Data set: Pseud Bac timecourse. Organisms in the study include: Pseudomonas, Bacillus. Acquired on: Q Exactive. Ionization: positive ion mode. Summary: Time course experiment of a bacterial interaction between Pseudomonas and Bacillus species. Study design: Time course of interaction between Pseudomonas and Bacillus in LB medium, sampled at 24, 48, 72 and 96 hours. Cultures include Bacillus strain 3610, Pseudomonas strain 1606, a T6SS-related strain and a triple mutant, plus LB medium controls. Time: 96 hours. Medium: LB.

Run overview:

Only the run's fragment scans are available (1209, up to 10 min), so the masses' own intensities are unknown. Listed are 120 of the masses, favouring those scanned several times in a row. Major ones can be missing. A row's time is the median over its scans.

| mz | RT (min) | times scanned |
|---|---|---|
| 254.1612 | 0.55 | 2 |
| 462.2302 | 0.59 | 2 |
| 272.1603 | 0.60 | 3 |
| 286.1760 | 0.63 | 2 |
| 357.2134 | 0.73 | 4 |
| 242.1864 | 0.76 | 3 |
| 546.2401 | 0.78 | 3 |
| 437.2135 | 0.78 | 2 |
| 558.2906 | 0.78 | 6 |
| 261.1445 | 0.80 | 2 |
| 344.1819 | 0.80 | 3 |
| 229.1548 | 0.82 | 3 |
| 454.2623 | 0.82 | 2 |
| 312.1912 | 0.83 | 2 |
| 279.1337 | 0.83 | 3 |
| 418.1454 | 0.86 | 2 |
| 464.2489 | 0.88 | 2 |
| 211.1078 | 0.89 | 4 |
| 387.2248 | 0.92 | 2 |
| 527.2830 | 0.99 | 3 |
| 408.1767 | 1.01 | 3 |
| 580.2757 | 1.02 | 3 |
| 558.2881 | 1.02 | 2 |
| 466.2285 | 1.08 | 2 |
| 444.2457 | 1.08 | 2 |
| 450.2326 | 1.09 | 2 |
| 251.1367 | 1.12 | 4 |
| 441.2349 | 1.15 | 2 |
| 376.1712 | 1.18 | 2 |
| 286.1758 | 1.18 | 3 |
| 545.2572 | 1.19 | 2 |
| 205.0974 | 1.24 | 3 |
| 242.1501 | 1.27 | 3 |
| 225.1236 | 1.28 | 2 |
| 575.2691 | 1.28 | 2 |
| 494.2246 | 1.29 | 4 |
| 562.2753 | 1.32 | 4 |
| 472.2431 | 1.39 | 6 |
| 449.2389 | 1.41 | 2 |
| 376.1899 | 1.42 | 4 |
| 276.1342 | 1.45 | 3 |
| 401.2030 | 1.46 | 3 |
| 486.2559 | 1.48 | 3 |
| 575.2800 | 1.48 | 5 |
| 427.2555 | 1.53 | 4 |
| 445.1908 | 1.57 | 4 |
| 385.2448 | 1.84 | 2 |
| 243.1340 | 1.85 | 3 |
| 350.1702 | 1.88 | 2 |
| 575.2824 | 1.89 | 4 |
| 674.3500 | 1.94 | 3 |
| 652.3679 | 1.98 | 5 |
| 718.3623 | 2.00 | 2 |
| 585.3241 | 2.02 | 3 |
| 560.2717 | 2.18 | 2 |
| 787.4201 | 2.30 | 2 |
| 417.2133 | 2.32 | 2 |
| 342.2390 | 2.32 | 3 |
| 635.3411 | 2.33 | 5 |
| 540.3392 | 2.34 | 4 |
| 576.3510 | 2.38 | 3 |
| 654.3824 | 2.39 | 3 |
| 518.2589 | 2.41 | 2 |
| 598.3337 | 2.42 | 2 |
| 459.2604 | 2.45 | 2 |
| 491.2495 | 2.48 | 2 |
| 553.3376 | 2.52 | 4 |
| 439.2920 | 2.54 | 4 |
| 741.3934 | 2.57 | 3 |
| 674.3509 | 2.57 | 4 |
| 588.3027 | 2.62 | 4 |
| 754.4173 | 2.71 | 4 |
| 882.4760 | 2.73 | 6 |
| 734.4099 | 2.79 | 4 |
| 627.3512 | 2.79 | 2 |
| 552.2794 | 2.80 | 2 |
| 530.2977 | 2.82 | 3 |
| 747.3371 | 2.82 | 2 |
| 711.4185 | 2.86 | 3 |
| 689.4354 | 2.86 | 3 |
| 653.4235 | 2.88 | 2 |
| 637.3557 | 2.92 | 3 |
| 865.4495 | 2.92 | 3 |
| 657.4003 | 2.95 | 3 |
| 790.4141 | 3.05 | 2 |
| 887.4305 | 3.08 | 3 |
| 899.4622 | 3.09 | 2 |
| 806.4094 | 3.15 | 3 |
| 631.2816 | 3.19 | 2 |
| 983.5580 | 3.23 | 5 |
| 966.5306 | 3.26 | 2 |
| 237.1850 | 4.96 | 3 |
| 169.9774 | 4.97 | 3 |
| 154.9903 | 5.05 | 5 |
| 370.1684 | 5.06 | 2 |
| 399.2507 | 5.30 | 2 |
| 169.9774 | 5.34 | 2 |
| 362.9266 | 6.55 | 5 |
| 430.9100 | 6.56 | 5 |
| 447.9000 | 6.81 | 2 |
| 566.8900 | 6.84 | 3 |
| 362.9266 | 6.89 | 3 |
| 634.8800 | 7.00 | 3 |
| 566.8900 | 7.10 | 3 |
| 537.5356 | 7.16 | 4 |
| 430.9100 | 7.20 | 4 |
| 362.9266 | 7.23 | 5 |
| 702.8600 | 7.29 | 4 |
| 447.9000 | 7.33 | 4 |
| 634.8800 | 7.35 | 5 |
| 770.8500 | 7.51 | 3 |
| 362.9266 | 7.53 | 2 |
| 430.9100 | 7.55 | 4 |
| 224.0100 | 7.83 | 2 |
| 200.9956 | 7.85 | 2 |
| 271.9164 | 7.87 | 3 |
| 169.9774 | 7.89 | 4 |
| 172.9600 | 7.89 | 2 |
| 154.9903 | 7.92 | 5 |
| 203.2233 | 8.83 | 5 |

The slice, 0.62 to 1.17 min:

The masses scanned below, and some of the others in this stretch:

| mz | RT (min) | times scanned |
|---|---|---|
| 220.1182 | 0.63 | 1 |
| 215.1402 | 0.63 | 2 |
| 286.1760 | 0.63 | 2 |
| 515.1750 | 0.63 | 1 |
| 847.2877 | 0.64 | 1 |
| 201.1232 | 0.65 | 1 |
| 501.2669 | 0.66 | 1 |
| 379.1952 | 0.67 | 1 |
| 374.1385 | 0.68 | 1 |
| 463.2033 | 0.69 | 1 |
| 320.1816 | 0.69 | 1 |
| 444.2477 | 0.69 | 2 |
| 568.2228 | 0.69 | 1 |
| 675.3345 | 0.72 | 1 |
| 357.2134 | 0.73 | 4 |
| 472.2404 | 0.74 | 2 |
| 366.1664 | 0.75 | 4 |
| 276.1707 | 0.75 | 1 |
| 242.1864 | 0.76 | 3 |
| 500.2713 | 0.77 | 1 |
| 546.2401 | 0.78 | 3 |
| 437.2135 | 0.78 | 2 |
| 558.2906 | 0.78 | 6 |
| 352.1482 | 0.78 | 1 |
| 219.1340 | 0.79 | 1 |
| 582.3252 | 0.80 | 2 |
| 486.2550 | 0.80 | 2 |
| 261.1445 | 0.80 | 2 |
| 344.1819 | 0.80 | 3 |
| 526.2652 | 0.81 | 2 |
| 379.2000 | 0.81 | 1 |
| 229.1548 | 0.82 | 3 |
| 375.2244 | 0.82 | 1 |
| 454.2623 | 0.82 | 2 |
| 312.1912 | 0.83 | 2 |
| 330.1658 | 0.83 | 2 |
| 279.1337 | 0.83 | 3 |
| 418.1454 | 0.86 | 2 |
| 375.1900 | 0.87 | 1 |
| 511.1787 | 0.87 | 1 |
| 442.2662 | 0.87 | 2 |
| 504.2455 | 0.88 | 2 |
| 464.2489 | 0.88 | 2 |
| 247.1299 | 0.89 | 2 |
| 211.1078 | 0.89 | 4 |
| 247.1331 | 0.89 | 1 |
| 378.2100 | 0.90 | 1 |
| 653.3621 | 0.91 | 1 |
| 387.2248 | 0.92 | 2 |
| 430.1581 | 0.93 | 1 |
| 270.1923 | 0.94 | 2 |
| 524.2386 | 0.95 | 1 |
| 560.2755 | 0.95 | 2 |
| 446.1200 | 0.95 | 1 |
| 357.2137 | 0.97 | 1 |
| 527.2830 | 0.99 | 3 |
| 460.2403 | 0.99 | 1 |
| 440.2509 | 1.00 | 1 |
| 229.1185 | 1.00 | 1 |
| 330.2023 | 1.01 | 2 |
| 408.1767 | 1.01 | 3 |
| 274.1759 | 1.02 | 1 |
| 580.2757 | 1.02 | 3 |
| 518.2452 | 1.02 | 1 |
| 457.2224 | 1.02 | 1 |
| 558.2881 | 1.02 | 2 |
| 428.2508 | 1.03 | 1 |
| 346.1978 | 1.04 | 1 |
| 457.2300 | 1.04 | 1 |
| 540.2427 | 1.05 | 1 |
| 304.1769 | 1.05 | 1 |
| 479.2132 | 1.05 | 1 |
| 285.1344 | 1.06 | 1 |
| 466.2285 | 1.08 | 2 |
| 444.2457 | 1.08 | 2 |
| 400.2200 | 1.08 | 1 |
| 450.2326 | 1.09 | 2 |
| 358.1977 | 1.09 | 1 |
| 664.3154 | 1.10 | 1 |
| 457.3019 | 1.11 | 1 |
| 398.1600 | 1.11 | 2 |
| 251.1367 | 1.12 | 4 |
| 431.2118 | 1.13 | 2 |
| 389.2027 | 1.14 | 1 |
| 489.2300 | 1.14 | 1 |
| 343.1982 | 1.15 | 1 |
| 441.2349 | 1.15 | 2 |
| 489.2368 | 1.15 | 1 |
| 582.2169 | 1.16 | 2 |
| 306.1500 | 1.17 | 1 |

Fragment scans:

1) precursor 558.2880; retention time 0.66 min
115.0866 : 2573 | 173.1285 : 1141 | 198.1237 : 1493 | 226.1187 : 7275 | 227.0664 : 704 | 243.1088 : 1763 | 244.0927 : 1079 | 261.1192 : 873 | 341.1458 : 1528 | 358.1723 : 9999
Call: C23H40N7O9+; most likely C23H39N7O9 as [M+H]+. No structure assigned. Likely class: Polypeptides.
Ranked candidates for C23H39N7O9 [M+H]+:
  CC(C)CC(NC(=O)C(N)CO)C(=O)N1CCCC1C(=O)NC(CCC(N)=O)C(=O)NC(CC(N)=O)C(=O)O, p=16%
  CCC(C)C(NC(=O)C(N)CO)C(=O)N1CCCC1C(=O)NC(CCC(N)=O)C(=O)NC(CC(N)=O)C(=O)O (in silico), p=9%
  not listed, p=75%
Fragment ions:
  115.0866 = C5H11N2O+
  173.1285 = C8H17N2O2+
  198.1237 = C9H16N3O2+
  226.1187 = C10H16N3O3+
  227.0664 = C9H11N2O5+
  243.1088 = C9H15N4O4+
  244.0927 = C9H14N3O5+
  261.1192 = C9H17N4O5+
  341.1458 = C14H21N4O6+
  358.1723 = C14H24N5O6+

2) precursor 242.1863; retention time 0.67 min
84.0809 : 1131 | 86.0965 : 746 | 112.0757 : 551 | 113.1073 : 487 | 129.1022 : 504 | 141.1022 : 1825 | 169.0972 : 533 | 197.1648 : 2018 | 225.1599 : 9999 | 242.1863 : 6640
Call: C12H24N3O2+; most likely C12H23N3O2 as [M+H]+. No structure assigned.
Ranked candidates for C12H23N3O2 [M+H]+:
  3-(4-aminobutyl)-6-(2-methylpropyl)piperazine-2,5-dione, CC(C)CC1NC(=O)C(CCCCN)NC1=O, p=40%
  3-(4-aminobutyl)-6-[(2S)-butan-2-yl]piperazine-2,5-dione, CCC(C)C1NC(=O)C(CCCCN)NC1=O (in silico), p=10%
  not listed, p=50%
Fragment ions:
  84.0809 = C5H10N+
  86.0965 = C5H12N+
  112.0757 = C6H10NO+
  113.1073 = C6H13N2+
  129.1022 = C6H13N2O+
  141.1022 = C7H13N2O+
  169.0972 = C8H13N2O2+ (loss of C4H11N)
  197.1648 = C11H21N2O+ (loss of CH3NO)
  225.1599 = C12H21N2O2+ (loss of NH3)
  242.1863 = C12H24N3O2+ (precursor)

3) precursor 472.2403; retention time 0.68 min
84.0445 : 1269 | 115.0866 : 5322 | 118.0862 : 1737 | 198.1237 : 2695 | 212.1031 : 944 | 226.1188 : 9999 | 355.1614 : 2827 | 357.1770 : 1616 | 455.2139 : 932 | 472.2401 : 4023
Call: C20H34N5O8+; most likely C20H33N5O8 as [M+H]+. No structure assigned. Likely class: Carboxylic acids and derivatives.
Ranked candidates for C20H33N5O8 [M+H]+:
  CC(C)C(NC(=O)C(CCC(=O)O)NC(=O)C(CCC(N)=O)NC(=O)C1CCCN1)C(=O)O (in silico), p=17%
  not listed, p=83%
Fragment ions:
  84.0445 = C4H6NO+
  115.0866 = C5H11N2O+
  118.0862 = C5H12NO2+
  198.1237 = C9H16N3O2+
  212.1031 = C9H14N3O3+
  226.1188 = C10H16N3O3+
  355.1614 = C15H23N4O6+
  357.1770 = C15H25N4O6+
  455.2139 = C20H31N4O8+ (loss of NH3)
  472.2401 = C20H34N5O8+ (precursor)

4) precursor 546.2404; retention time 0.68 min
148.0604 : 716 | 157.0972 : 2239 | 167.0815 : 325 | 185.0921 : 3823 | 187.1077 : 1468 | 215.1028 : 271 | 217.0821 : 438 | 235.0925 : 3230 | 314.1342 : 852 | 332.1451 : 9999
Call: C22H36N5O11+; most likely C22H35N5O11 as [M+H]+. No structure assigned. Likely class: Polypeptides.
Ranked candidates for C22H35N5O11 [M+H]+:
  CC(C)C(NC(=O)C(N)CC(=O)O)C(=O)N1CCCC1C(=O)NC(CO)C(=O)NC(CCC(=O)O)C(=O)O (in silico), p=22%
  not listed, p=78%
Fragment ions:
  148.0604 = C5H10NO4+
  157.0972 = C7H13N2O2+
  185.0921 = C8H13N2O3+
  187.1077 = C8H15N2O3+
  217.0821 = C8H13N2O5+
  235.0925 = C8H15N2O6+
  314.1342 = C13H20N3O6+
  332.1451 = C13H22N3O7+

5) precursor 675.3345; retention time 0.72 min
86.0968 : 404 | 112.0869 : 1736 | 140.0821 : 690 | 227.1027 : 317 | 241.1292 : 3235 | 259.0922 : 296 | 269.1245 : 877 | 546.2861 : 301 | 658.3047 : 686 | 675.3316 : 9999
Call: Ion formula probably C27H47N8O12+.
Fragment ions:
  86.0968 = C5H12N+
  112.0869 = C5H10N3+
  140.0821 = C6H10N3O+
  227.1027 = C10H15N2O4+
  259.0922 = C10H15N2O6+
  269.1245 = C11H17N4O4+
  658.3047 = C27H44N7O12+ (loss of NH3)
  675.3316 = C27H47N8O12+ (precursor)

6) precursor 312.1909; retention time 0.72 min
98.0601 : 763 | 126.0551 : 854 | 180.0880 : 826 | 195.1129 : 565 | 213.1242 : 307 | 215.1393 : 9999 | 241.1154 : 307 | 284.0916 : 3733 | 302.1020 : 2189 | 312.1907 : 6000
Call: Likely Pro-Pro-Val, CC(C)C(NC(=O)C1CCCN1C(=O)C1CCCN1)C(=O)O or a close isomer (C15H25N3O4, [M+H]+). Likely class: Polypeptides.
Fragment ions:
  98.0601 = C5H8NO+
  126.0551 = C6H8NO2+
  195.1129 = C10H15N2O2+
  215.1393 = C10H19N2O3+ (loss of C5H7NO)
  312.1907 = C15H26N3O4+ (precursor)

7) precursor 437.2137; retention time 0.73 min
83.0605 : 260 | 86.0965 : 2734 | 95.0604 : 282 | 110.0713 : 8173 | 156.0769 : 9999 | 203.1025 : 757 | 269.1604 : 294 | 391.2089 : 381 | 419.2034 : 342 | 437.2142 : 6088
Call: The ion is C19H29N6O6+. Likely class: Polypeptides.
Fragment ions:
  86.0965 = C5H12N+
  110.0713 = C5H8N3+
  156.0769 = C6H10N3O2+
  203.1025 = C8H15N2O4+
  437.2142 = C19H29N6O6+ (precursor)

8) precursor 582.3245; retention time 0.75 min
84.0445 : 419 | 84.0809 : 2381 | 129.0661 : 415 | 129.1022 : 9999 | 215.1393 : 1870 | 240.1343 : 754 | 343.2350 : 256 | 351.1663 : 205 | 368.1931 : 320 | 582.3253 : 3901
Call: C26H44N7O8+; most likely C26H43N7O8 as [M+H]+. No structure assigned. Likely class: Polypeptides.
Fragment ions:
  84.0445 = C4H6NO+
  84.0809 = C5H10N+
  129.0661 = C5H9N2O2+
  129.1022 = C6H13N2O+
  215.1393 = C10H19N2O3+
  240.1343 = C11H18N3O3+
  582.3253 = C26H44N7O8+ (precursor)

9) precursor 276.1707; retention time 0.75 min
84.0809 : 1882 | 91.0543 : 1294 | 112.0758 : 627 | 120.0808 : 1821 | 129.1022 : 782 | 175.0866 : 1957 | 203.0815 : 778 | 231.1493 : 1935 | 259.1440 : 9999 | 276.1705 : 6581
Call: The ion is C15H22N3O2+. Likely class: Carboxylic acids and derivatives.
Ranked candidates for C15H21N3O2 [M+H]+:
  3-(4-aminobutyl)-6-benzylpiperazine-2,5-dione, NCCCCC1NC(=O)C(Cc2ccccc2)NC1=O, p=41%
  not listed, p=59%
Fragment ions:
  84.0809 = C5H10N+
  91.0543 = C7H7+
  112.0758 = C6H10NO+
  120.0808 = C8H10N+
  129.1022 = C6H13N2O+
  175.0866 = C10H11N2O+
  203.0815 = C11H11N2O2+ (loss of C4H11N)
  231.1493 = C14H19N2O+ (loss of CH3NO)
  259.1440 = C15H19N2O2+ (loss of NH3)
  276.1705 = C15H22N3O2+ (precursor)

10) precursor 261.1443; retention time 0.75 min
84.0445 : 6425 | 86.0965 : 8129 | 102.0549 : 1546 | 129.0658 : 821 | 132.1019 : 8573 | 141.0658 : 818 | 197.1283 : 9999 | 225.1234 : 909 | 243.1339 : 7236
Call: C11H21N2O5+; most likely C11H20N2O5 as [M+H]+. No structure assigned. Likely class: Carboxylic acids and derivatives.
Ranked candidates for C11H20N2O5 [M+H]+:
  Glu-Leu, CC(C)CC(NC(=O)C(N)CCC(=O)O)C(=O)O, p=50%
  glutamylisoleucine, CCC(C)C(NC(=O)C(N)CCC(=O)O)C(=O)O, p=4%
  not listed, p=46%
Fragment ions:
  84.0445 = C4H6NO+
  86.0965 = C5H12N+
  102.0549 = C4H8NO2+
  129.0658 = C5H9N2O2+
  132.1019 = C6H14NO2+
  141.0658 = C6H9N2O2+
  197.1283 = C10H17N2O2+ (loss of CH2O2 + H2O)
  225.1234 = C11H17N2O3+ (loss of 2 H2O)
  243.1339 = C11H19N2O4+ (loss of H2O)

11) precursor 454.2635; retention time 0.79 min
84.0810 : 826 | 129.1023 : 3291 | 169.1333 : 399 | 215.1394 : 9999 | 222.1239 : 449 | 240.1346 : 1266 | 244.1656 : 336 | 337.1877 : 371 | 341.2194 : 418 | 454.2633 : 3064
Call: Fragments with one fitting formula: 129.1023 C6H13N2O+, 84.0810 C5H10N+. Candidate ion formulas, none certain: C19H37N5NaO6+, score 0.09. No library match.

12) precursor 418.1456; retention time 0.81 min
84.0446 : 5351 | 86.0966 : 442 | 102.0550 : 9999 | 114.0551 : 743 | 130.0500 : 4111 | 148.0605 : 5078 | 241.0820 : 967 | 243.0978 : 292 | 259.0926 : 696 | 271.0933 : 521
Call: C16H24N3O10+; most likely C16H23N3O10 as [M+H]+. No structure assigned.
Fragment ions:
  84.0446 = C4H6NO+
  86.0966 = C5H12N+
  102.0550 = C4H8NO2+
  114.0551 = C5H8NO2+
  130.0500 = C5H8NO3+
  148.0605 = C5H10NO4+
  241.0820 = C10H13N2O5+
  259.0926 = C10H15N2O6+
  271.0933 = C11H15N2O6+

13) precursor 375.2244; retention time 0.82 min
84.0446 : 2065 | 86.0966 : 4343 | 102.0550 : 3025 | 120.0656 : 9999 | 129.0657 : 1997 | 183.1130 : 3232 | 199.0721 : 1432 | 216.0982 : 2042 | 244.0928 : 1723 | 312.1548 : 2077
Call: Ion formula probably C16H31N4O6+. Another ion of the same compound would help confirm this.
Fragment ions:
  84.0446 = C4H6NO+
  86.0966 = C5H12N+
  102.0550 = C4H8NO2+
  120.0656 = C4H10NO3+
  129.0657 = C5H9N2O2+
  183.1130 = C9H15N2O2+
  199.0721 = C8H11N2O4+
  216.0982 = C8H14N3O4+
  244.0928 = C9H14N3O5+
  312.1548 = C14H22N3O5+

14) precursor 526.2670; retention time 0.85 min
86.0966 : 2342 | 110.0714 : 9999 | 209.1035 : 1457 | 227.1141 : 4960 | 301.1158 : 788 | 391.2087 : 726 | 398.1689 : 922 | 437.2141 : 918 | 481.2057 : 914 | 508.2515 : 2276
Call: Fragments with one fitting formula: 110.0714 C5H8N3+, 86.0966 C5H12N+. Commonly read as 110.0714 (histidine immonium), 86.0966 (leucine or isoleucine immonium), though other structures fit. Formula: undetermined. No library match.

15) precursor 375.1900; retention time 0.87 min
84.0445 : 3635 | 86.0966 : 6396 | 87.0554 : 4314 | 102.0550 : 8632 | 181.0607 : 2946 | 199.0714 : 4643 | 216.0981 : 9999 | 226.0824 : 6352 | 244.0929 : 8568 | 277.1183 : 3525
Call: Tentatively Asn-Glu-Ile, CCC(C)C(NC(=O)C(CCC(=O)O)NC(=O)C(N)CC(N)=O)C(=O)O or a related isomer (C15H26N4O7, [M+H]+).
Ranked candidates for C15H26N4O7 [M+H]+:
  Asn-Glu-Ile, CCC(C)C(NC(=O)C(CCC(=O)O)NC(=O)C(N)CC(N)=O)C(=O)O, p=34%
  Asn-Glu-Leu, CC(C)CC(NC(=O)C(CCC(=O)O)NC(=O)C(N)CC(N)=O)C(=O)O, p=3%
  not listed, p=63%
Fragment ions:
  84.0445 = C4H6NO+
  86.0966 = C5H12N+
  87.0554 = C3H7N2O+
  102.0550 = C4H8NO2+
  181.0607 = C8H9N2O3+
  199.0714 = C8H11N2O4+
  216.0981 = C8H14N3O4+
  226.0824 = C9H12N3O4+
  244.0929 = C9H14N3O5+
  277.1183 = C14H17N2O4+

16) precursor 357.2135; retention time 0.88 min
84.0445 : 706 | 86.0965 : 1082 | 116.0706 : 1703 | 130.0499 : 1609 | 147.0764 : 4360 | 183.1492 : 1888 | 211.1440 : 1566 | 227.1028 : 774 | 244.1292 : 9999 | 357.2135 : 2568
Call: Tentatively Ile-Pro-Gln, CCC(C)C(N)C(=O)N1CCCC1C(=O)NC(CCC(N)=O)C(=O)O or a related isomer (C16H28N4O5, [M+H]+).
Ranked candidates for C16H28N4O5 [M+H]+:
  Ile-Pro-Gln, CCC(C)C(N)C(=O)N1CCCC1C(=O)NC(CCC(N)=O)C(=O)O, p=12%
  Leu-Pro-Gln, CC(C)CC(N)C(=O)N1CCCC1C(=O)NC(CCC(N)=O)C(=O)O, p=12%
  not listed, p=76%
Fragment ions:
  84.0445 = C4H6NO+
  86.0965 = C5H12N+
  116.0706 = C5H10NO2+
  130.0499 = C5H8NO3+
  147.0764 = C5H11N2O3+
  183.1492 = C10H19N2O+
  211.1440 = C11H19N2O2+
  227.1028 = C10H15N2O4+
  244.1292 = C10H18N3O4+
  357.2135 = C16H29N4O5+ (precursor)

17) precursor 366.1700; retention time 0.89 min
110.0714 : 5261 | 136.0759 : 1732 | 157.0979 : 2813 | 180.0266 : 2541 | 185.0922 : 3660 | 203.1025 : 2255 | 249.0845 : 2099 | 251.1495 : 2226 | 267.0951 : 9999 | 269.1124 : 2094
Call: Fragments with one fitting formula: 136.0759 C8H10NO+, 110.0714 C5H8N3+. Commonly read as 136.0759 (tyrosine immonium), 110.0714 (histidine immonium), though other structures fit. Formula: undetermined. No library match.

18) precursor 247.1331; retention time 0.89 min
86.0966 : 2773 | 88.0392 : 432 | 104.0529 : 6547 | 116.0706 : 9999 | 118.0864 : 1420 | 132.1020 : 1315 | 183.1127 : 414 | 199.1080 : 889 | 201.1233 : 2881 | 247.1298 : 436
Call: Fragments with one fitting formula: 86.0966 C5H12N+. Commonly read as 86.0966 (leucine or isoleucine immonium), though other structures fit. Formula: undetermined. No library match.

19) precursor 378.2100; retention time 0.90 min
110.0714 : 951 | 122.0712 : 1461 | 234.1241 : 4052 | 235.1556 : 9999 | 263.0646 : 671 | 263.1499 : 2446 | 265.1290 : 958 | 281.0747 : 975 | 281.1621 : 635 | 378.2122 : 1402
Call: Fragments with one fitting formula: 122.0712 C6H8N3+, 110.0714 C5H8N3+. Formula: undetermined. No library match.

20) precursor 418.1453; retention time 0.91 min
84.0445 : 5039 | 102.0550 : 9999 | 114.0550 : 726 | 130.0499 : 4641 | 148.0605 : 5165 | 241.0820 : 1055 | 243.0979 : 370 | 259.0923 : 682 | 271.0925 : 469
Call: C16H24N3O10+; most likely C16H23N3O10 as [M+H]+. No structure assigned.
Fragment ions:
  84.0445 = C4H6NO+
  102.0550 = C4H8NO2+
  114.0550 = C5H8NO2+
  130.0499 = C5H8NO3+
  148.0605 = C5H10NO4+
  241.0820 = C10H13N2O5+
  259.0923 = C10H15N2O6+
  271.0925 = C11H15N2O6+

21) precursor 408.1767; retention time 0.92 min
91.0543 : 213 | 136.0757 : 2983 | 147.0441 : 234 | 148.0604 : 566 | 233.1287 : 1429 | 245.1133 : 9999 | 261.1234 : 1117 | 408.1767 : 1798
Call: Likely Tyr-Pro-Glu, NC(Cc1ccc(O)cc1)C(=O)N1CCCC1C(=O)NC(CCC(=O)O)C(=O)O or a close isomer (C19H25N3O7, [M+H]+). Likely class: Polypeptides.
Fragment ions:
  136.0757 = C8H10NO+
  148.0604 = C5H10NO4+
  233.1287 = C13H17N2O2+
  245.1133 = C10H17N2O5+
  261.1234 = C14H17N2O3+
  408.1767 = C19H26N3O7+ (precursor)

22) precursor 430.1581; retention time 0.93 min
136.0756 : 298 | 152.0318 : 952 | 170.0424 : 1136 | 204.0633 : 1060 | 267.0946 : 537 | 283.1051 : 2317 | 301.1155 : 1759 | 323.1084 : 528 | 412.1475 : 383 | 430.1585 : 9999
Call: Likely Tyr-Pro-Glu, NC(Cc1ccc(O)cc1)C(=O)N1CCCC1C(=O)NC(CCC(=O)O)C(=O)O or a close isomer (C19H25N3O7, [M+Na]+).
Fragment ions:
  136.0756 = C8H10NO+
  152.0318 = C5H7NNaO3+
  170.0424 = C5H9NNaO4+
  204.0633 = C9H11NNaO3+
  267.0946 = C10H16N2NaO5+
  283.1051 = C14H16N2NaO3+
  301.1155 = C14H18N2NaO4+
  323.1084 = C12H18N3NaO6+•
  412.1475 = C19H23N3NaO6+ (loss of H2O)
  430.1585 = C19H25N3NaO7+ (precursor)

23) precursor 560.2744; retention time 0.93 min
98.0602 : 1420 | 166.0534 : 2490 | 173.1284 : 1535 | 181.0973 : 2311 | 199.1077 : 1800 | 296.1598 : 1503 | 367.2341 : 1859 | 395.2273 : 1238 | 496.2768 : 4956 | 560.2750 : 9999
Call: Fragments with one fitting formula: 173.1284 C8H17N2O2+, 98.0602 C5H8NO+. Formula: undetermined. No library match.

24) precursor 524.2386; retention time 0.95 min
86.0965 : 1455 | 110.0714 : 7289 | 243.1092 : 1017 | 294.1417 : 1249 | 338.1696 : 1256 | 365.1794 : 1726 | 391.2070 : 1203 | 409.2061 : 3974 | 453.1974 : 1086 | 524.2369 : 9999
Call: Fragments with one fitting formula: 110.0714 C5H8N3+, 86.0965 C5H12N+. Commonly read as 110.0714 (histidine immonium), 86.0965 (leucine or isoleucine immonium), though other structures fit. Formula: undetermined. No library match.

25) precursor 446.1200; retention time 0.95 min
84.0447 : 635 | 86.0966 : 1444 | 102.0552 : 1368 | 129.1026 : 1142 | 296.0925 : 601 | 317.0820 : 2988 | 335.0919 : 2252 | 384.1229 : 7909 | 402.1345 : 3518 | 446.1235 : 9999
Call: Fragments with one fitting formula: 129.1026 C6H13N2O+, 102.0552 C4H8NO2+, 86.0966 C5H12N+, 84.0447 C4H6NO+. Commonly read as 86.0966 (leucine or isoleucine immonium), though other structures fit. Formula: undetermined. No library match.

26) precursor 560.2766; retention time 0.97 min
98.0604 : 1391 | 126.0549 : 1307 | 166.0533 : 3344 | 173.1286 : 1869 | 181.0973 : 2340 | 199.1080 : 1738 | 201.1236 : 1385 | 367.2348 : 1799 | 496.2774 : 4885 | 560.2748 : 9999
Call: Fragments with one fitting formula: 173.1286 C8H17N2O2+, 126.0549 C6H8NO2+, 98.0604 C5H8NO+. Formula: undetermined. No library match.

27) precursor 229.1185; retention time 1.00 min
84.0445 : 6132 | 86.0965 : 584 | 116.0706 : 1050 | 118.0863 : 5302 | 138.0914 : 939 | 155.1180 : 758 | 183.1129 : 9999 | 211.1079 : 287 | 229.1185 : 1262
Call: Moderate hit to Pyroglutamylvaline, CC(C)C(NC(=O)C1CCC(=O)N1)C(=O)O; C10H16N2O4 as [M+H]+. The formula is firmer than the structure. Belongs to Organic acids and derivatives / Carboxylic acids and derivatives.
Fragment ions:
  84.0445 = C4H6NO+
  86.0965 = C5H12N+
  116.0706 = C5H10NO2+
  118.0863 = C5H12NO2+
  138.0914 = C8H12NO+ (loss of C2H5NO3)
  155.1180 = C8H15N2O+ (loss of C2H2O3)
  183.1129 = C9H15N2O2+ (loss of CH2O2)
  211.1079 = C10H15N2O3+ (loss of H2O)
  229.1185 = C10H17N2O4+ (precursor)

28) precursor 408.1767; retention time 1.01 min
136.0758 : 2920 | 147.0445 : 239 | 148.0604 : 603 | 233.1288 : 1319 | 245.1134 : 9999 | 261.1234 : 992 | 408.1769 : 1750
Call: Likely Tyr-Pro-Glu, NC(Cc1ccc(O)cc1)C(=O)N1CCCC1C(=O)NC(CCC(=O)O)C(=O)O or a close isomer (C19H25N3O7, [M+H]+). Likely class: Polypeptides.
Fragment ions:
  136.0758 = C8H10NO+
  148.0604 = C5H10NO4+
  233.1288 = C13H17N2O2+
  245.1134 = C10H17N2O5+
  261.1234 = C14H17N2O3+
  408.1769 = C19H26N3O7+ (precursor)

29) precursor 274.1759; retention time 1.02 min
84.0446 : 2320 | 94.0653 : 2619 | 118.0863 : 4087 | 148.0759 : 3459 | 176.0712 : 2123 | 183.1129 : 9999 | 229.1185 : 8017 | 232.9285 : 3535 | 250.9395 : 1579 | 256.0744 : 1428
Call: Losses from the precursor: C2H7N to 229.1185, C3H9NO2 to 183.1129. Fragments with one fitting formula: 118.0863 C5H12NO2+, 94.0653 C6H8N+, 84.0446 C4H6NO+. Commonly read as 84.0446 (glutamate or glutamine fragment), though other structures fit. Candidate ion formulas, none certain: C12H24N3O4+, score 0.22. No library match.

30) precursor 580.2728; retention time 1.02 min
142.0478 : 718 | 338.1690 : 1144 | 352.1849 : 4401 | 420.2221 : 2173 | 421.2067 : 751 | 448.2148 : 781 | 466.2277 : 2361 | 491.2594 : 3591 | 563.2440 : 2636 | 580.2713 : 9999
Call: C23H39N7NaO9+; most likely C23H39N7O9 as [M+Na]+. No structure assigned. Likely class: Polypeptides.
Fragment ions:
  563.2440 = C23H36N6NaO9+ (loss of NH3)
  580.2713 = C23H39N7NaO9+ (precursor)

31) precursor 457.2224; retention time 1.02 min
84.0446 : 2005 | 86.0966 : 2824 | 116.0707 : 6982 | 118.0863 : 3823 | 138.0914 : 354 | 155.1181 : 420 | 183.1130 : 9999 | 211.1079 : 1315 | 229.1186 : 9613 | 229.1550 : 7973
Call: Fragments with one fitting formula: 118.0863 C5H12NO2+, 116.0707 C5H10NO2+, 86.0966 C5H12N+, 84.0446 C4H6NO+. Commonly read as 86.0966 (leucine or isoleucine immonium), 84.0446 (glutamate or glutamine fragment), though other structures fit. Formula: undetermined. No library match.

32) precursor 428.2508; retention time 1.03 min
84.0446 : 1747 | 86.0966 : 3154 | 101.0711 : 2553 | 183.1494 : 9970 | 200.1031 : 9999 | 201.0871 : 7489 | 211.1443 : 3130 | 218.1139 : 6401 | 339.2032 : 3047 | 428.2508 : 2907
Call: Tentatively CC(C)CC(NC(=O)C1CCCN1)C(=O)NC(CCC(N)=O)C(=O)NC(C)C(=O)O or a related isomer (C19H33N5O6, [M+H]+). Likely class: Polypeptides.
Ranked candidates for C19H33N5O6 [M+H]+:
  CC(C)CC(NC(=O)C1CCCN1)C(=O)NC(CCC(N)=O)C(=O)NC(C)C(=O)O, p=32%
  CCC(C)C(NC(=O)C1CCCN1)C(=O)NC(CCC(N)=O)C(=O)NC(C)C(=O)O, p=25%
  not listed, p=43%
Fragment ions:
  84.0446 = C4H6NO+
  86.0966 = C5H12N+
  101.0711 = C4H9N2O+
  183.1494 = C10H19N2O+
  200.1031 = C8H14N3O3+
  201.0871 = C8H13N2O4+
  211.1443 = C11H19N2O2+
  218.1139 = C8H16N3O4+
  339.2032 = C16H27N4O4+ (loss of C3H7NO2)
  428.2508 = C19H34N5O6+ (precursor)

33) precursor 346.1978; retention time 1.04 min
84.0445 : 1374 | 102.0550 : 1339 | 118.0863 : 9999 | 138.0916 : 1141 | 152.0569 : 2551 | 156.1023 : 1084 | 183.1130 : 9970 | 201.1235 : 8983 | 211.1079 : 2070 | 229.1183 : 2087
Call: Tentatively Glu-Val-Val, CC(C)C(NC(=O)C(NC(=O)C(N)CCC(=O)O)C(C)C)C(=O)O or a related isomer (C15H27N3O6, [M+H]+). Likely class: Polypeptides.
Fragment ions:
  84.0445 = C4H6NO+
  102.0550 = C4H8NO2+
  118.0863 = C5H12NO2+
  138.0916 = C8H12NO+
  156.1023 = C8H14NO2+
  183.1130 = C9H15N2O2+
  201.1235 = C9H17N2O3+
  211.1079 = C10H15N2O3+
  229.1183 = C10H17N2O4+

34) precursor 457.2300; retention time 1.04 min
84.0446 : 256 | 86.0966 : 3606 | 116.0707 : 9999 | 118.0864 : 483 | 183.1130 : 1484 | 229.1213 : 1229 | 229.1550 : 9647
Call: Ion formula probably C20H33N4O8+.
Fragment ions:
  86.0966 = C5H12N+
  116.0707 = C5H10NO2+
  118.0864 = C5H12NO2+
  183.1130 = C9H15N2O2+
  229.1213 = C13H15N3O+•
  229.1550 = C11H21N2O3+

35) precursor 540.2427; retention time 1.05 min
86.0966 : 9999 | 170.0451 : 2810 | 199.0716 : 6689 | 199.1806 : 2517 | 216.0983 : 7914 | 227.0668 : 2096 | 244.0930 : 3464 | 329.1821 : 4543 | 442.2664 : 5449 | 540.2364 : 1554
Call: C20H39N5O10P+; most likely C20H38N5O10P as [M+H]+. No structure assigned.
Fragment ions:
  86.0966 = C5H12N+
  170.0451 = C7H8NO4+
  199.0716 = C8H11N2O4+
  199.1806 = C11H23N2O+
  216.0983 = C8H14N3O4+
  227.0668 = C9H11N2O5+
  244.0930 = C9H14N3O5+
  442.2664 = C20H36N5O6+ (loss of H3PO4)

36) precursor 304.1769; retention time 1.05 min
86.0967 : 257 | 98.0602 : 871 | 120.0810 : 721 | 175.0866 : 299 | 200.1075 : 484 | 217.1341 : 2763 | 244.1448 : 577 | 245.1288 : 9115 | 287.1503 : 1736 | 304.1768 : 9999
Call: Likely N=C(N)NCCCC1NC(=O)C(Cc2ccccc2)NC1=O or a close isomer (C15H21N5O2, [M+H]+). Likely class: Carboxylic acids and derivatives.
Fragment ions:
  98.0602 = C5H8NO+
  120.0810 = C8H10N+
  200.1075 = C13H14NO+
  217.1341 = C13H17N2O+ (loss of C2H5N3O)
  244.1448 = C14H18N3O+ (loss of CH4N2O)
  245.1288 = C14H17N2O2+ (loss of CH5N3)
  287.1503 = C15H19N4O2+ (loss of NH3)
  304.1768 = C15H22N5O2+ (precursor)

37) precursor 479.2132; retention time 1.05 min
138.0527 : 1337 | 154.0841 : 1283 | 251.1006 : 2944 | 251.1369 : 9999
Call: Elutes with scan 27, and together they fit one molecule, C10H16N2O4, as [M+H]+ there and [2M+Na]+ here. So this ion is probably C20H32N4NaO8+.
Fragment ions:
  138.0527 = C5H9NNaO2+
  154.0841 = C6H13NNaO2+
  251.1006 = C10H16N2NaO4+
  251.1369 = C11H20N2NaO3+

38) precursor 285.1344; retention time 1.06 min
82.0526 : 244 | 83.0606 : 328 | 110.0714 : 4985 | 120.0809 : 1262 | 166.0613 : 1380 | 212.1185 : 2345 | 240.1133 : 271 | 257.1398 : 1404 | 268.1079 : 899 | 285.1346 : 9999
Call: Likely CYCLO(-HIS-PHE), O=C1NC(Cc2cnc[nH]2)C(=O)NC1Cc1ccccc1 or a close isomer (C15H16N4O2, [M+H]+). Likely class: Carboxylic acids and derivatives.
Fragment ions:
  83.0606 = C4H7N2+
  110.0714 = C5H8N3+
  120.0809 = C8H10N+
  166.0613 = C7H8N3O2+
  212.1185 = C13H14N3+ (loss of C2H3NO2)
  240.1133 = C14H14N3O+ (loss of CH3NO)
  257.1398 = C14H17N4O+ (loss of CO)
  268.1079 = C15H14N3O2+ (loss of NH3)
  285.1346 = C15H17N4O2+ (precursor)

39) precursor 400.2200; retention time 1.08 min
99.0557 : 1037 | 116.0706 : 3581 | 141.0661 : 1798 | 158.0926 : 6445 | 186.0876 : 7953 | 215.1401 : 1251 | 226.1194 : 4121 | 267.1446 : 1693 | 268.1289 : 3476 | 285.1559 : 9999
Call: C17H30N5O6+; most likely C17H29N5O6 as [M+H]+. No structure assigned. Likely class: Carboxylic acids and derivatives.
Fragment ions:
  99.0557 = C4H7N2O+
  116.0706 = C5H10NO2+
  141.0661 = C6H9N2O2+
  158.0926 = C6H12N3O2+
  186.0876 = C7H12N3O3+
  215.1401 = C10H19N2O3+
  226.1194 = C10H16N3O3+
  267.1446 = C12H19N4O3+
  268.1289 = C12H18N3O4+
  285.1559 = C12H21N4O4+

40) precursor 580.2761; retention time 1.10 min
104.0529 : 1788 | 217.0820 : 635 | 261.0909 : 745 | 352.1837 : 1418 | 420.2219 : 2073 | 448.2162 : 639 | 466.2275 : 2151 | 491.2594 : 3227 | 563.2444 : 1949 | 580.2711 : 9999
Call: Formula: undetermined. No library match.

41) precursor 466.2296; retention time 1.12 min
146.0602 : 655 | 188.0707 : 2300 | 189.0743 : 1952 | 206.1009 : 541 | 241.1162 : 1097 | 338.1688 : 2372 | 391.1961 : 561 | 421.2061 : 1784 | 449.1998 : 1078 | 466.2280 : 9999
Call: C19H33N5NaO7+; most likely C19H33N5O7 as [M+Na]+. No structure assigned.
Fragment ions:
  146.0602 = C9H8NO+
  188.0707 = C11H10NO2+
  206.1009 = C7H13N5NaO+
  241.1162 = C9H18N2NaO4+
  338.1688 = C14H25N3NaO5+
  391.1961 = C17H28N4NaO5+ (loss of C2H5NO2)
  421.2061 = C18H30N4NaO6+ (loss of CH3NO)
  449.1998 = C19H30N4NaO7+ (loss of NH3)
  466.2280 = C19H33N5NaO7+ (precursor)

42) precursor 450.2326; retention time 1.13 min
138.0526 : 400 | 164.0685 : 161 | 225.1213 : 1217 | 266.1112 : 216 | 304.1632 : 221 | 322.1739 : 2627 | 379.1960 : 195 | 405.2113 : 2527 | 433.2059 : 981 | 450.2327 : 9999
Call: Comes out with scan 32, and together they fit one molecule, C19H33N5O6, as [M+H]+ there and [M+Na]+ here. So this ion is probably C19H33N5NaO6+.
Ranked candidates for C19H33N5O6 [M+Na]+:
  CC(C)CC(NC(=O)C(C)N)C(=O)N1CCCC1C(=O)NC(CCC(N)=O)C(=O)O (in silico), p=14%
  CCC(C)C(NC(=O)C(C)N)C(=O)N1CCCC1C(=O)NC(CCC(N)=O)C(=O)O (in silico), p=5%
  not listed, p=81%
Fragment ions:
  138.0526 = C5H9NNaO2+
  164.0685 = C7H11NNaO2+
  225.1213 = C9H18N2NaO3+
  266.1112 = C10H17N3NaO4+
  304.1632 = C14H23N3NaO3+
  322.1739 = C14H25N3NaO4+
  379.1960 = C16H28N4NaO5+ (loss of C3H5NO)
  405.2113 = C18H30N4NaO5+ (loss of CH3NO)
  433.2059 = C19H30N4NaO6+ (loss of NH3)
  450.2327 = C19H33N5NaO6+ (precursor)

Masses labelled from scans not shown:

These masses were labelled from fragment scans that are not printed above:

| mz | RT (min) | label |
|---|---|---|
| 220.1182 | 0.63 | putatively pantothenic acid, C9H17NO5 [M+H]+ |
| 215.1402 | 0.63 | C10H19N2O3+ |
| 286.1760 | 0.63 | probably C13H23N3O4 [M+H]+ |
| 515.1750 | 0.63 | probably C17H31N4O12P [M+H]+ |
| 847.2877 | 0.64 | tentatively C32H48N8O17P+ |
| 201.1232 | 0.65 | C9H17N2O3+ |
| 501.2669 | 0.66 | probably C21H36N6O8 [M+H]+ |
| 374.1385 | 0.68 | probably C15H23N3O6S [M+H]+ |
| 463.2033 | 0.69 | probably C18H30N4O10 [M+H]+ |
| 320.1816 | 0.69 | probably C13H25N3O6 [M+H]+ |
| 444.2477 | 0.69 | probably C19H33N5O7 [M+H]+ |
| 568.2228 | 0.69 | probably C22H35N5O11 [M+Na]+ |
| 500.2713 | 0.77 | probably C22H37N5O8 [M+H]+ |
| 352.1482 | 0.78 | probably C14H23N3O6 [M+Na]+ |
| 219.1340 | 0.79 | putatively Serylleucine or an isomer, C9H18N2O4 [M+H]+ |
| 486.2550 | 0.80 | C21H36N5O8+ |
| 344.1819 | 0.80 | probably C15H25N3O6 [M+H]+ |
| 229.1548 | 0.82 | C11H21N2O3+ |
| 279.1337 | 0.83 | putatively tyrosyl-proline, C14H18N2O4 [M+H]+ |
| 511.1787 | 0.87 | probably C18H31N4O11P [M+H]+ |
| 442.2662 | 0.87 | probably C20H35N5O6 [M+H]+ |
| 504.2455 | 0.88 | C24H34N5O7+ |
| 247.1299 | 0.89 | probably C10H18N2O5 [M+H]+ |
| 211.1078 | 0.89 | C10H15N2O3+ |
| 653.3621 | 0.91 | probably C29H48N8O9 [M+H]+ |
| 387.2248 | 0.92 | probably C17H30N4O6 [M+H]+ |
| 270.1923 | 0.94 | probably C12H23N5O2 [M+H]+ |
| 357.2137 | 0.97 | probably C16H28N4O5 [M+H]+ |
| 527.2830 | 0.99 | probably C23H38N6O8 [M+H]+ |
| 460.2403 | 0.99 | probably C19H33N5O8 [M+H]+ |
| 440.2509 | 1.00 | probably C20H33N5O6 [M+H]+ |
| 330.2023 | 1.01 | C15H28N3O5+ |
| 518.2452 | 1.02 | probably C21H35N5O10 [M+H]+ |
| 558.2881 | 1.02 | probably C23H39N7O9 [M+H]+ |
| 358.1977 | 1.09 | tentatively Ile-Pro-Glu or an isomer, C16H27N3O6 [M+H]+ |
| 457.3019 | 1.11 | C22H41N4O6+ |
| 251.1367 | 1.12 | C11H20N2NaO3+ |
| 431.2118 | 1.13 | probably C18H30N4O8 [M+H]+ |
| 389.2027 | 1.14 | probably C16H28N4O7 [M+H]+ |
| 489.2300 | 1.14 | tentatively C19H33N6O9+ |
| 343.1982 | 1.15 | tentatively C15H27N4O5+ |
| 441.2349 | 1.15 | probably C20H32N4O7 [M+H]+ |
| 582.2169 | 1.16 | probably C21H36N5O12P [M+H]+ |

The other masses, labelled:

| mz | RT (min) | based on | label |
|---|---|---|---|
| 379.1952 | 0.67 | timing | probably [M+Na]+ of the molecule that gives 357.2134 (tentatively Ile-Pro-Gln or an isomer) |
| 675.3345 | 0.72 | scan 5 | tentatively C27H47N8O12+ |
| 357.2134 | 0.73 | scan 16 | tentatively Ile-Pro-Gln or an isomer, C16H28N4O5 [M+H]+ |
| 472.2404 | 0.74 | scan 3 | probably C20H33N5O8 [M+H]+ |
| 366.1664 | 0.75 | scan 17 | unassigned |
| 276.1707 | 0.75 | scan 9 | C15H22N3O2+ |
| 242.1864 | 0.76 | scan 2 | probably C12H23N3O2 [M+H]+ |
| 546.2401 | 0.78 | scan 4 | probably C22H35N5O11 [M+H]+ |
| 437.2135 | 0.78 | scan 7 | C19H29N6O6+ |
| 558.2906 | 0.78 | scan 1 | probably C23H39N7O9 [M+H]+ |
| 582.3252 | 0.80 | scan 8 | probably C26H43N7O8 [M+H]+ |
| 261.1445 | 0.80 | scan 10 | probably C11H20N2O5 [M+H]+ |
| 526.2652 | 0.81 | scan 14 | unassigned |
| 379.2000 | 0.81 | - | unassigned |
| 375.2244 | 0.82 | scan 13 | tentatively C16H31N4O6+ |
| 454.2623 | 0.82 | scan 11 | unassigned |
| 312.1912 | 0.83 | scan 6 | likely Pro-Pro-Val or an isomer, C15H25N3O4 [M+H]+ |
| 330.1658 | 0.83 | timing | probably [M+H]+ of the molecule that gives 352.1482 (C14H23N3O6) |
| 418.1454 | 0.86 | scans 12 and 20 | probably C16H23N3O10 [M+H]+ |
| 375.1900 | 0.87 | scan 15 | tentatively Asn-Glu-Ile or an isomer, C15H26N4O7 [M+H]+ |
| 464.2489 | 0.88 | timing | probably [M+Na]+ of the molecule that gives 442.2662 (C20H35N5O6) |
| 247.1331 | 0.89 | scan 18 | unassigned |
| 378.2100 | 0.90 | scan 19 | unassigned |
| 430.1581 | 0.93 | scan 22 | likely Tyr-Pro-Glu or an isomer, C19H25N3O7 [M+Na]+ |
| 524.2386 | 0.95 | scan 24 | unassigned |
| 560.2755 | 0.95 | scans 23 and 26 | unassigned |
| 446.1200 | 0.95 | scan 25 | unassigned |
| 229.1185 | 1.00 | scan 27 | tentatively Pyroglutamylvaline or an isomer, C10H16N2O4 [M+H]+ |
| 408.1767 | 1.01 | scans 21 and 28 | likely Tyr-Pro-Glu or an isomer, C19H25N3O7 [M+H]+ |
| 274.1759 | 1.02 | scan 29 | unassigned |
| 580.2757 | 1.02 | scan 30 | probably C23H39N7O9 [M+Na]+ |
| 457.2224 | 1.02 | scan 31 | unassigned |
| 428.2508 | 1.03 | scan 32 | tentatively CC(C)CC(NC(=O)C1CCCN1)C(=O)NC(CCC(N)=O)C(=O)NC(C)C(=O)O or an isomer, C19H33N5O6 [M+H]+ |
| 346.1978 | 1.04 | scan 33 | tentatively Glu-Val-Val or an isomer, C15H27N3O6 [M+H]+ |
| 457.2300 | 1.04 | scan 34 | tentatively C20H33N4O8+ |
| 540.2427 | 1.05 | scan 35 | probably C20H38N5O10P [M+H]+ |
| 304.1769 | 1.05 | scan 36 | likely N=C(N)NCCCC1NC(=O)C(Cc2ccccc2)NC1=O or an isomer, C15H21N5O2 [M+H]+ |
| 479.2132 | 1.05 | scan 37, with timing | probably [2M+Na]+ of the molecule that gives 229.1185 (tentatively Pyroglutamylvaline or an isomer) |
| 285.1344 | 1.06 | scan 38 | likely CYCLO(-HIS-PHE) or an isomer, C15H16N4O2 [M+H]+ |
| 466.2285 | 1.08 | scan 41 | probably C19H33N5O7 [M+Na]+ |
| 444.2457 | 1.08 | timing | probably [M+H]+ of the molecule that gives 466.2285 (C19H33N5O7) |
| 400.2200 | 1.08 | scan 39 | probably C17H29N5O6 [M+H]+ |
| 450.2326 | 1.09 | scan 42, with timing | probably [M+Na]+ of the molecule that gives 428.2508 (C19H33N5O6) |
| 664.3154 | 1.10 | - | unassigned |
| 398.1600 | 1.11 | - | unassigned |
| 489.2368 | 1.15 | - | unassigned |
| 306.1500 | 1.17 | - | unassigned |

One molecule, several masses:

- At 0.73 min, 2 masses probably come from one molecule, tentatively Ile-Pro-Gln or an isomer (C16H28N4O5): 357.2134 [M+H]+ and 379.1952 [M+Na]+.
- At 0.78 min, 2 masses probably come from one molecule, C14H23N3O6: 352.1482 [M+Na]+ and 330.1658 [M+H]+.
- At 0.87 min, 2 masses probably come from one molecule, C20H35N5O6: 442.2662 [M+H]+ and 464.2489 [M+Na]+.
- At 1.00 min, 2 masses probably come from one molecule, tentatively Pyroglutamylvaline or an isomer (C10H16N2O4): 229.1185 [M+H]+ and 479.2132 [2M+Na]+.
- At 1.03 min, 2 masses probably come from one molecule, tentatively CC(C)CC(NC(=O)C1CCCN1)C(=O)NC(CCC(N)=O)C(=O)NC(C)C(=O)O or an isomer (C19H33N5O6): 428.2508 [M+H]+ and 450.2326 [M+Na]+.
- At 1.08 min, 2 masses probably come from one molecule, C19H33N5O7: 466.2285 [M+Na]+ and 444.2457 [M+H]+.